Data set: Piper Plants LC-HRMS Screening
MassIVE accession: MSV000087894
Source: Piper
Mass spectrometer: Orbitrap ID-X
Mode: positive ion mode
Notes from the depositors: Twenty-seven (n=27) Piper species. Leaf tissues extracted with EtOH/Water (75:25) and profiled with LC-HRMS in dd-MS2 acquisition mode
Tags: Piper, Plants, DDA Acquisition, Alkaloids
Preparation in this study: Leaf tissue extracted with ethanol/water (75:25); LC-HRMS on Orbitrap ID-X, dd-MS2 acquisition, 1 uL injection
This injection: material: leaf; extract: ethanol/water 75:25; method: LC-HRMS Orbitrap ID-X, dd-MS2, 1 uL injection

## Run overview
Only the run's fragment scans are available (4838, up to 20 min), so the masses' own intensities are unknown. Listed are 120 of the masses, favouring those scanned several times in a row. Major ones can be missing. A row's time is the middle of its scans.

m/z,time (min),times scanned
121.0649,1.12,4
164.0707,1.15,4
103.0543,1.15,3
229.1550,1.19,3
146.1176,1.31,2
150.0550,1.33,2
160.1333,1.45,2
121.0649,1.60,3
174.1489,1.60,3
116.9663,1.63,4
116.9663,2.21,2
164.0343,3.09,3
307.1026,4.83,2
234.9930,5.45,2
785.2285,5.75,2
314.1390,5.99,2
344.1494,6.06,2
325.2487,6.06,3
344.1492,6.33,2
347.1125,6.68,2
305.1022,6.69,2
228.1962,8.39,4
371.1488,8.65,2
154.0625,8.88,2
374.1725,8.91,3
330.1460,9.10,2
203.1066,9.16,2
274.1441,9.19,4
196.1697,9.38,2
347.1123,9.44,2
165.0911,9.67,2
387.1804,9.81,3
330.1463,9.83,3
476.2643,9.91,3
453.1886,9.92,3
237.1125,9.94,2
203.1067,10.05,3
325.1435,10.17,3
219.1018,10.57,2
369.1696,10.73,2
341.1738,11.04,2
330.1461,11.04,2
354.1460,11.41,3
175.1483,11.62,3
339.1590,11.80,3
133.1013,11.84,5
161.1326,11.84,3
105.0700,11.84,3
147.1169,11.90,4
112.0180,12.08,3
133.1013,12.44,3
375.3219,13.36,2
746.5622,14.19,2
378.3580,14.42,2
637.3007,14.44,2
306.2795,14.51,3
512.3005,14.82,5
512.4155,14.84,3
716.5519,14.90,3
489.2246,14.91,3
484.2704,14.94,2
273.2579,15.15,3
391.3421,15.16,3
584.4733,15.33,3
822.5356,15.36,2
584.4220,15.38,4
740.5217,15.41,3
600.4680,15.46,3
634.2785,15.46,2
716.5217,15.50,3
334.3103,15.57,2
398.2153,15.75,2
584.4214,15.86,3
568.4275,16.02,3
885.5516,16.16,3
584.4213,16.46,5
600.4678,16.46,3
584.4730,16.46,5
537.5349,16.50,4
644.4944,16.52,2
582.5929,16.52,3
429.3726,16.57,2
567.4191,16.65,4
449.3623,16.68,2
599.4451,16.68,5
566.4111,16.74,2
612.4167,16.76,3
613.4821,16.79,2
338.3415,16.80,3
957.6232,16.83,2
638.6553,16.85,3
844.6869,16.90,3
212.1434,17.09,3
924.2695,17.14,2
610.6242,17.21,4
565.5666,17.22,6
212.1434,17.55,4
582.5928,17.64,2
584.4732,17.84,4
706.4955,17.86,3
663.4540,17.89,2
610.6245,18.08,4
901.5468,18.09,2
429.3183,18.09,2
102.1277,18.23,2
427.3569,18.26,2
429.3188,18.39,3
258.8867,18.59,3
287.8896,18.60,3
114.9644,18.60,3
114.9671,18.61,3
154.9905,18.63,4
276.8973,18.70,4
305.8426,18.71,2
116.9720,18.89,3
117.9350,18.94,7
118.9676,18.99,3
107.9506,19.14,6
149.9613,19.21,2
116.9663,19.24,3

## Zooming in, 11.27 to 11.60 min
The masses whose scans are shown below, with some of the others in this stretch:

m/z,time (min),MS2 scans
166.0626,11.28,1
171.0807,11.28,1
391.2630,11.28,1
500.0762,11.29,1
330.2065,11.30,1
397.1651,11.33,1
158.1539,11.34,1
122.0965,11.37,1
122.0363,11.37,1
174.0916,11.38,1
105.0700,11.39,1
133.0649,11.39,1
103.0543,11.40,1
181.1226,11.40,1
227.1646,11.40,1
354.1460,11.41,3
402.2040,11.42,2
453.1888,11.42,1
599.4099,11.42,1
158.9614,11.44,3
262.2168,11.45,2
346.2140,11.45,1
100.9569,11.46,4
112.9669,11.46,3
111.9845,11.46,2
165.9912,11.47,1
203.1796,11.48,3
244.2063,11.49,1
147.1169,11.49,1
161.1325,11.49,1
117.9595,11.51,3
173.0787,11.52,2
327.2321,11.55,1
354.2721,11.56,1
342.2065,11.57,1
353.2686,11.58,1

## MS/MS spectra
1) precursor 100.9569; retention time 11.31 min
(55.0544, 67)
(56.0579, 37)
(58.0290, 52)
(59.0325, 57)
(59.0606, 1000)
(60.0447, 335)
Formula: undetermined. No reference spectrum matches.

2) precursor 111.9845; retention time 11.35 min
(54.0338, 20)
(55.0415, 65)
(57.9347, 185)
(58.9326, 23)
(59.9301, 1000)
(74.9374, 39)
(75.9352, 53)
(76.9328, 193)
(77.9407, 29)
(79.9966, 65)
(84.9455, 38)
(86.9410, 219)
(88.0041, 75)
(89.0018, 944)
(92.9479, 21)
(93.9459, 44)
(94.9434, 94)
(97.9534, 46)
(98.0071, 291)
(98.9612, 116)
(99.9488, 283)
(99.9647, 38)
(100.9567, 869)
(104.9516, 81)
Likely inorganic or metal-containing ion.

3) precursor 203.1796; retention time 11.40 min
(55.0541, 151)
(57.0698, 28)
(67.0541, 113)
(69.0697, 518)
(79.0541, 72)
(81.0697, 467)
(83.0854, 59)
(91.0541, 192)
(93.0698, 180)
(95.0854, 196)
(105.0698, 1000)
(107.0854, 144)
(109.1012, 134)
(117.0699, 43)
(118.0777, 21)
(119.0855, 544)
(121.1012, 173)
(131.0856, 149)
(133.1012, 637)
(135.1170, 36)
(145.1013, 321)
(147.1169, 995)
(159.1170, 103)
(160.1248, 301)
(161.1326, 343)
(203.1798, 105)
The ion is C15H23+.
Peak assignments:
  m/z 55.0541 C4H7+
  m/z 67.0541 C5H7+
  m/z 69.0697 C5H9+
  m/z 79.0541 C6H7+
  m/z 81.0697 C6H9+
  m/z 83.0854 C6H11+
  m/z 91.0541 C7H7+
  m/z 93.0698 C7H9+
  m/z 95.0854 C7H11+
  m/z 105.0698 C8H9+ loss of C7H14
  m/z 107.0854 C8H11+ loss of C7H12
  m/z 109.1012 C8H13+ loss of C7H10
  m/z 117.0699 C9H9+ loss of C6H14
  m/z 119.0855 C9H11+ loss of C6H12
  m/z 121.1012 C9H13+ loss of C6H10
  m/z 131.0856 C10H11+ loss of C5H12
  m/z 133.1012 C10H13+ loss of C5H10
  m/z 145.1013 C11H13+ loss of C4H10
  m/z 147.1169 C11H15+ loss of C4H8
  m/z 159.1170 C12H15+ loss of C3H8
  m/z 160.1248 C12H16+•
  m/z 161.1326 C12H17+ loss of C3H6
  m/z 203.1798 C15H23+ (precursor)

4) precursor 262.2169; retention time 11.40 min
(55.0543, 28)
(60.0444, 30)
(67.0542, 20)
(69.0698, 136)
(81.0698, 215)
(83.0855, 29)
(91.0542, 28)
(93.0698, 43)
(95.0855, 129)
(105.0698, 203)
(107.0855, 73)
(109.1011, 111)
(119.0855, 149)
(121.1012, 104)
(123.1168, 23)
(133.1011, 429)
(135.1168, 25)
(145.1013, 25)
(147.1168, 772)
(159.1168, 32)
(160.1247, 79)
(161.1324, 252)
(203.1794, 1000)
The ion is C17H28NO+.
Peak assignments:
  m/z 69.0698 C5H9+
  m/z 81.0698 C6H9+
  m/z 93.0698 C7H9+
  m/z 95.0855 C7H11+
  m/z 105.0698 C8H9+
  m/z 107.0855 C8H11+
  m/z 109.1011 C8H13+
  m/z 119.0855 C9H11+
  m/z 121.1012 C9H13+
  m/z 133.1011 C10H13+
  m/z 147.1168 C11H15+
  m/z 161.1324 C12H17+
  m/z 203.1794 C15H23+ loss of C2H5NO

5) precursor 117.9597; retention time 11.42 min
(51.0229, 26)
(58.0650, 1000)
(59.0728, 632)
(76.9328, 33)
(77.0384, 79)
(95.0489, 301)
Formula: undetermined. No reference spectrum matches.

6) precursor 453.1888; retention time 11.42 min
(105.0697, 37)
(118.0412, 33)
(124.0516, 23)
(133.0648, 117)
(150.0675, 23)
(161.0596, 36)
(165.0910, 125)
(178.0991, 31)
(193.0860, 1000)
Neutral formula C24H30O7 ([M+Na]+); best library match 2-(4-Allyl-2,6-dimethoxyphenoxy)-1-(3,4-dimethoxyphenyl)propyl acetate, SMILES C=CCc1cc(OC)c(OC(C)C(OC(C)=O)c2ccc(OC)c(OC)c2)c(OC)c1.
Peak assignments:
  m/z 105.0697 C8H9+
  m/z 133.0648 C9H9O+
  m/z 161.0596 C10H9O2+
  m/z 165.0910 C10H13O2+
  m/z 193.0860 C11H13O3+ from *Oc1c(OC)cc(CC=C)cc1OC

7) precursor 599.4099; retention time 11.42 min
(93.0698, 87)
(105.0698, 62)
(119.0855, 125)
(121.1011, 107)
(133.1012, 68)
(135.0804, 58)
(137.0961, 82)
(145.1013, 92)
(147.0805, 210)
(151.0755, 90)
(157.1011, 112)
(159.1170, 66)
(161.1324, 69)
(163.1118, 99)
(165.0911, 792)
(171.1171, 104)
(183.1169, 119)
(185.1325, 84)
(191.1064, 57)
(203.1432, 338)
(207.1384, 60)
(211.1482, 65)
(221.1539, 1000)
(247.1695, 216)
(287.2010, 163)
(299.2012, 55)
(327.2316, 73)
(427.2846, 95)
Tentative composition C40H55O4+.
Peak assignments:
  m/z 93.0698 C7H9+
  m/z 105.0698 C8H9+
  m/z 119.0855 C9H11+
  m/z 121.1011 C9H13+
  m/z 133.1012 C10H13+
  m/z 135.0804 C9H11O+
  m/z 137.0961 C9H13O+
  m/z 145.1013 C11H13+
  m/z 147.0805 C10H11O+
  m/z 151.0755 C9H11O2+
  m/z 157.1011 C12H13+
  m/z 159.1170 C12H15+
  m/z 161.1324 C12H17+
  m/z 163.1118 C11H15O+
  m/z 165.0911 C10H13O2+
  m/z 171.1171 C13H15+
  m/z 183.1169 C14H15+
  m/z 185.1325 C14H17+
  m/z 191.1064 C12H15O2+
  m/z 203.1432 C14H19O+
  m/z 207.1384 C13H19O2+
  m/z 211.1482 C16H19+
  m/z 221.1539 C14H21O2+
  m/z 247.1695 C16H23O2+
  m/z 287.2010 C19H27O2+
  m/z 327.2316 C22H31O2+
  m/z 427.2846 C27H39O4+

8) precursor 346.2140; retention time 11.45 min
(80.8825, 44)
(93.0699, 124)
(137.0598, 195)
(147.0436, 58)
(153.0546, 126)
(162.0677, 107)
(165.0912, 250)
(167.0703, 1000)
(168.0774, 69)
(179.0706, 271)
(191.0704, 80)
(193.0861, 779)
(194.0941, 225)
Low-mass fragments fit 167.0703 C9H11O3+, 165.0912 C10H13O2+, 153.0546 C8H9O3+, 137.0598 C8H9O2+, 93.0699 C7H9+. Candidate ion formulas, none certain: C19H28N3O3+ 0.17; C17H33NO4P+ 0.11. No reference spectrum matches.

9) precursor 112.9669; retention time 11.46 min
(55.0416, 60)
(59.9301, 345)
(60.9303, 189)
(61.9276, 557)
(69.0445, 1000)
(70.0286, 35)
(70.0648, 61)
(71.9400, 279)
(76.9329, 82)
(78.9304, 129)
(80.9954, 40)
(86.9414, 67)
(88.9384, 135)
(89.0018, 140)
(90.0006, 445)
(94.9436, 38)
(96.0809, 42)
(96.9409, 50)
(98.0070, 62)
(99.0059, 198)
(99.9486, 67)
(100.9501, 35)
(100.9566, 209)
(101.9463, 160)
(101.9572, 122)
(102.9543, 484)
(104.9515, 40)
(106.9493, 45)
Likely inorganic or metal-containing ion.

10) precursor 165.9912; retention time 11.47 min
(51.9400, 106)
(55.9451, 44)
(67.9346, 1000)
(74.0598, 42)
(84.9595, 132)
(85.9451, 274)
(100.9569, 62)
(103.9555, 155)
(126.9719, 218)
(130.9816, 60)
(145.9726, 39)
Likely inorganic or metal-containing ion.

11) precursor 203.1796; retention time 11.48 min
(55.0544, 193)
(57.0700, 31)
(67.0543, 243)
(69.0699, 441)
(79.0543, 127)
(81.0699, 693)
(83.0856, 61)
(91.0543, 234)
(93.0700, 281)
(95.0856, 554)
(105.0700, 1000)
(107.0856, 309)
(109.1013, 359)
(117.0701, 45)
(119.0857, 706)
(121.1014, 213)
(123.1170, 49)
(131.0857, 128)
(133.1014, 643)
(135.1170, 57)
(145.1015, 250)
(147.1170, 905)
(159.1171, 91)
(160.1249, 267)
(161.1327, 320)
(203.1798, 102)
The ion is C15H23+.
Peak assignments:
  m/z 55.0544 C4H7+
  m/z 67.0543 C5H7+
  m/z 69.0699 C5H9+
  m/z 79.0543 C6H7+
  m/z 81.0699 C6H9+
  m/z 83.0856 C6H11+
  m/z 91.0543 C7H7+
  m/z 93.0700 C7H9+
  m/z 95.0856 C7H11+
  m/z 105.0700 C8H9+ loss of C7H14
  m/z 107.0856 C8H11+ loss of C7H12
  m/z 109.1013 C8H13+ loss of C7H10
  m/z 117.0701 C9H9+ loss of C6H14
  m/z 119.0857 C9H11+ loss of C6H12
  m/z 121.1014 C9H13+ loss of C6H10
  m/z 123.1170 C9H15+ loss of C6H8
  m/z 131.0857 C10H11+ loss of C5H12
  m/z 133.1014 C10H13+ loss of C5H10
  m/z 135.1170 C10H15+ loss of C5H8
  m/z 145.1015 C11H13+ loss of C4H10
  m/z 147.1170 C11H15+ loss of C4H8
  m/z 159.1171 C12H15+ loss of C3H8
  m/z 160.1249 C12H16+•
  m/z 161.1327 C12H17+ loss of C3H6
  m/z 203.1798 C15H23+ (precursor)

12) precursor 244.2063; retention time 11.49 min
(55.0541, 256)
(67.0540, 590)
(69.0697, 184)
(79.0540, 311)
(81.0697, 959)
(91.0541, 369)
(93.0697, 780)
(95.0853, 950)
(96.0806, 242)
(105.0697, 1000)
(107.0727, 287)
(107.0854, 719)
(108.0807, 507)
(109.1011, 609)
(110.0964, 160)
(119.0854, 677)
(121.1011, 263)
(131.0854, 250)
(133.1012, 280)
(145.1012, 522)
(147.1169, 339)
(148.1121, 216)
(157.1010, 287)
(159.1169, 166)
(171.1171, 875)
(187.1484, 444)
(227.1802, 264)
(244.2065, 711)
The ion is C17H26N+.
Peak assignments:
  m/z 55.0541 C4H7+
  m/z 67.0540 C5H7+
  m/z 69.0697 C5H9+
  m/z 79.0540 C6H7+
  m/z 81.0697 C6H9+
  m/z 91.0541 C7H7+
  m/z 93.0697 C7H9+
  m/z 95.0853 C7H11+
  m/z 96.0806 C6H10N+
  m/z 105.0697 C8H9+
  m/z 107.0854 C8H11+
  m/z 108.0807 C7H10N+
  m/z 109.1011 C8H13+
  m/z 110.0964 C7H12N+
  m/z 119.0854 C9H11+
  m/z 121.1011 C9H13+
  m/z 131.0854 C10H11+
  m/z 133.1012 C10H13+
  m/z 145.1012 C11H13+ loss of C6H13N
  m/z 147.1169 C11H15+ loss of C6H11N
  m/z 148.1121 C10H14N+ loss of C7H12
  m/z 157.1010 C12H13+ loss of C5H13N
  m/z 159.1169 C12H15+ loss of C5H11N
  m/z 171.1171 C13H15+ loss of C4H11N
  m/z 187.1484 C14H19+ loss of C3H7N
  m/z 244.2065 C17H26N+ (precursor)

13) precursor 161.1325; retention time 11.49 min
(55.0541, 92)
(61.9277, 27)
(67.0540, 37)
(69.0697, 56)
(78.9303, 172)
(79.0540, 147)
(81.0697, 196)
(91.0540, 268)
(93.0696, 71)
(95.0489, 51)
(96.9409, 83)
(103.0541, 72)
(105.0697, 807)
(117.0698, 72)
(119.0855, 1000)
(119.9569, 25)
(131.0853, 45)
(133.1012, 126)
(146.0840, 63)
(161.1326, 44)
The ion is C12H17+.
Peak assignments:
  m/z 55.0541 C4H7+
  m/z 69.0697 C5H9+ loss of C7H8
  m/z 79.0540 C6H7+ loss of C6H10
  m/z 81.0697 C6H9+ loss of C6H8
  m/z 91.0540 C7H7+ loss of C5H10
  m/z 93.0696 C7H9+ loss of C5H8
  m/z 103.0541 C8H7+ loss of C4H10
  m/z 105.0697 C8H9+ loss of C4H8
  m/z 117.0698 C9H9+ loss of C3H8
  m/z 119.0855 C9H11+ loss of C3H6
  m/z 131.0853 C10H11+ loss of C2H6
  m/z 133.1012 C10H13+ loss of C2H4
  m/z 161.1326 C12H17+ (precursor)

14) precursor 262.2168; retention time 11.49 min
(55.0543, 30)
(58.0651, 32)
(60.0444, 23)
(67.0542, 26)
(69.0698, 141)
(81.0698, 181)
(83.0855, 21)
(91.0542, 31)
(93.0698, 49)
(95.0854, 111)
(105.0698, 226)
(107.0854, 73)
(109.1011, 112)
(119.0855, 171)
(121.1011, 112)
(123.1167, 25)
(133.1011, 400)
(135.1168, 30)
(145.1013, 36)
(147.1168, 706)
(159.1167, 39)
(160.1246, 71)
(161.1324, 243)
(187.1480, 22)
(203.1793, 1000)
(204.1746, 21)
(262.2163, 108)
The ion is C17H28NO+.
Peak assignments:
  m/z 69.0698 C5H9+
  m/z 81.0698 C6H9+
  m/z 93.0698 C7H9+
  m/z 95.0854 C7H11+
  m/z 105.0698 C8H9+
  m/z 107.0854 C8H11+
  m/z 109.1011 C8H13+
  m/z 119.0855 C9H11+
  m/z 121.1011 C9H13+
  m/z 133.1011 C10H13+
  m/z 147.1168 C11H15+
  m/z 161.1324 C12H17+
  m/z 203.1793 C15H23+ loss of C2H5NO
  m/z 262.2163 C17H28NO+ (precursor)

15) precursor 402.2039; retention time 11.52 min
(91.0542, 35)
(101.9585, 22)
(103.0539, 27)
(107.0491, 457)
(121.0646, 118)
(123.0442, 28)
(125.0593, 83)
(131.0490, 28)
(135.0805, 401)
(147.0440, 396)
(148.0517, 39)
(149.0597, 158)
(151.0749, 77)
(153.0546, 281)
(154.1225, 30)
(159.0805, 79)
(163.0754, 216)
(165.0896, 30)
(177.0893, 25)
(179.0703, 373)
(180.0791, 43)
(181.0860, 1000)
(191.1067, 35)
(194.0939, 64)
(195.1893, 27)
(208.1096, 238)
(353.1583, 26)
Low-mass fragments fit 153.0546 C8H9O3+, 135.0805 C9H11O+, 125.0593 C7H9O2+, 121.0646 C8H9O+, 107.0491 C7H7O+. Candidate ion formulas, none certain: C19H33NO6P+ 0.23. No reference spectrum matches.

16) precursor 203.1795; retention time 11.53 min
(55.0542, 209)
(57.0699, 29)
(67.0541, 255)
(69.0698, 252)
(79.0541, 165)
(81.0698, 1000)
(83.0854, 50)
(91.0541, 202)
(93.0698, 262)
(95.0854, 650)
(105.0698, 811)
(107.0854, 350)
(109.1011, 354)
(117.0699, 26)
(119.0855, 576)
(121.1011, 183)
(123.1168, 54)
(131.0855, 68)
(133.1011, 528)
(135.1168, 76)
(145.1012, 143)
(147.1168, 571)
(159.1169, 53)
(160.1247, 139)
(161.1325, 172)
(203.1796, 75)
The ion is C15H23+.
Peak assignments:
  m/z 55.0542 C4H7+
  m/z 67.0541 C5H7+
  m/z 69.0698 C5H9+
  m/z 79.0541 C6H7+
  m/z 81.0698 C6H9+
  m/z 83.0854 C6H11+
  m/z 91.0541 C7H7+
  m/z 93.0698 C7H9+
  m/z 95.0854 C7H11+
  m/z 105.0698 C8H9+ loss of C7H14
  m/z 107.0854 C8H11+ loss of C7H12
  m/z 109.1011 C8H13+ loss of C7H10
  m/z 119.0855 C9H11+ loss of C6H12
  m/z 121.1011 C9H13+ loss of C6H10
  m/z 123.1168 C9H15+ loss of C6H8
  m/z 131.0855 C10H11+ loss of C5H12
  m/z 133.1011 C10H13+ loss of C5H10
  m/z 135.1168 C10H15+ loss of C5H8
  m/z 145.1012 C11H13+ loss of C4H10
  m/z 147.1168 C11H15+ loss of C4H8
  m/z 159.1169 C12H15+ loss of C3H8
  m/z 160.1247 C12H16+•
  m/z 161.1325 C12H17+ loss of C3H6
  m/z 203.1796 C15H23+ (precursor)

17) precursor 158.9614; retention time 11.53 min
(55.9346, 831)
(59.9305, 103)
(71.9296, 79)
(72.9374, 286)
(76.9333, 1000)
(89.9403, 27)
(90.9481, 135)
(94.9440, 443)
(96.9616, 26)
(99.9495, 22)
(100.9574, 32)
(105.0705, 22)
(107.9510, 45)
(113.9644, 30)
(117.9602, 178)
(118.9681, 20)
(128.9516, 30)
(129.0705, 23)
Likely salt cluster ion.

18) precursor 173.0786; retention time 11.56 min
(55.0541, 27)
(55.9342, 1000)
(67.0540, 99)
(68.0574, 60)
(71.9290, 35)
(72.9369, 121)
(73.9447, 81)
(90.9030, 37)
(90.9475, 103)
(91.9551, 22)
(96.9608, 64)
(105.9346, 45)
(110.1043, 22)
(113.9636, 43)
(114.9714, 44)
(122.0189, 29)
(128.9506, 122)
Likely inorganic or metal-containing ion.

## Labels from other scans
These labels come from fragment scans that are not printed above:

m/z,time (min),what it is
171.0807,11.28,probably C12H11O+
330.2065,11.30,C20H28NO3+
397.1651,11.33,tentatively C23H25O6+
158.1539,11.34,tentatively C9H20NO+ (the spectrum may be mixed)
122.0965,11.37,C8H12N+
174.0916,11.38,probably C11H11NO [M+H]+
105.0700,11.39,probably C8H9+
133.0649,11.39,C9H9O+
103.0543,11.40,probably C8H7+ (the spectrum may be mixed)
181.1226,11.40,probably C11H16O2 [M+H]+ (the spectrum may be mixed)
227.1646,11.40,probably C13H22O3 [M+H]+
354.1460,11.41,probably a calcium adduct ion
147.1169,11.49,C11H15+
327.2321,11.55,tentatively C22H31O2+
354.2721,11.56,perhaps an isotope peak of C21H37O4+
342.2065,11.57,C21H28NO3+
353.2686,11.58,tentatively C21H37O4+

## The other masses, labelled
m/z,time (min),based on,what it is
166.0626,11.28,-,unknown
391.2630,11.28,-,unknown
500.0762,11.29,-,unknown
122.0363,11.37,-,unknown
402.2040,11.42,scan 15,unknown
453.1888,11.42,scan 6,"putatively 2-(4-Allyl-2,6-dimethoxyphenoxy)-1-(3,4-dimethoxyphenyl)propyl acetate, C24H30O7 [M+Na]+"
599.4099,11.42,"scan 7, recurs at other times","tentatively C40H55O4+ (perhaps background, or a peak's tail)"
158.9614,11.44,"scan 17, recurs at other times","probably a salt cluster ion (perhaps background, or a peak's tail)"
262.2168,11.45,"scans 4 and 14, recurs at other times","C17H28NO+ (perhaps background, or a peak's tail)"
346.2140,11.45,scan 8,unknown
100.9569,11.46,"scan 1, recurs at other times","unknown (perhaps background, or a peak's tail)"
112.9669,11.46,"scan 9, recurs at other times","probably an inorganic or metal-containing ion (perhaps background, or a peak's tail)"
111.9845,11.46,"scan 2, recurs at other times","probably an inorganic or metal-containing ion (perhaps background, or a peak's tail)"
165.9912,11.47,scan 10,probably an inorganic or metal-containing ion
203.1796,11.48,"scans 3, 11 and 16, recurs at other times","C15H23+ (perhaps background, or a peak's tail)"
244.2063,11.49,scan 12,C17H26N+
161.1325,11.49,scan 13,C12H17+
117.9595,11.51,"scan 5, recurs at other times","unknown (perhaps background, or a peak's tail)"
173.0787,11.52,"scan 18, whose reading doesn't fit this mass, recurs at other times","unknown (perhaps background, or a peak's tail)"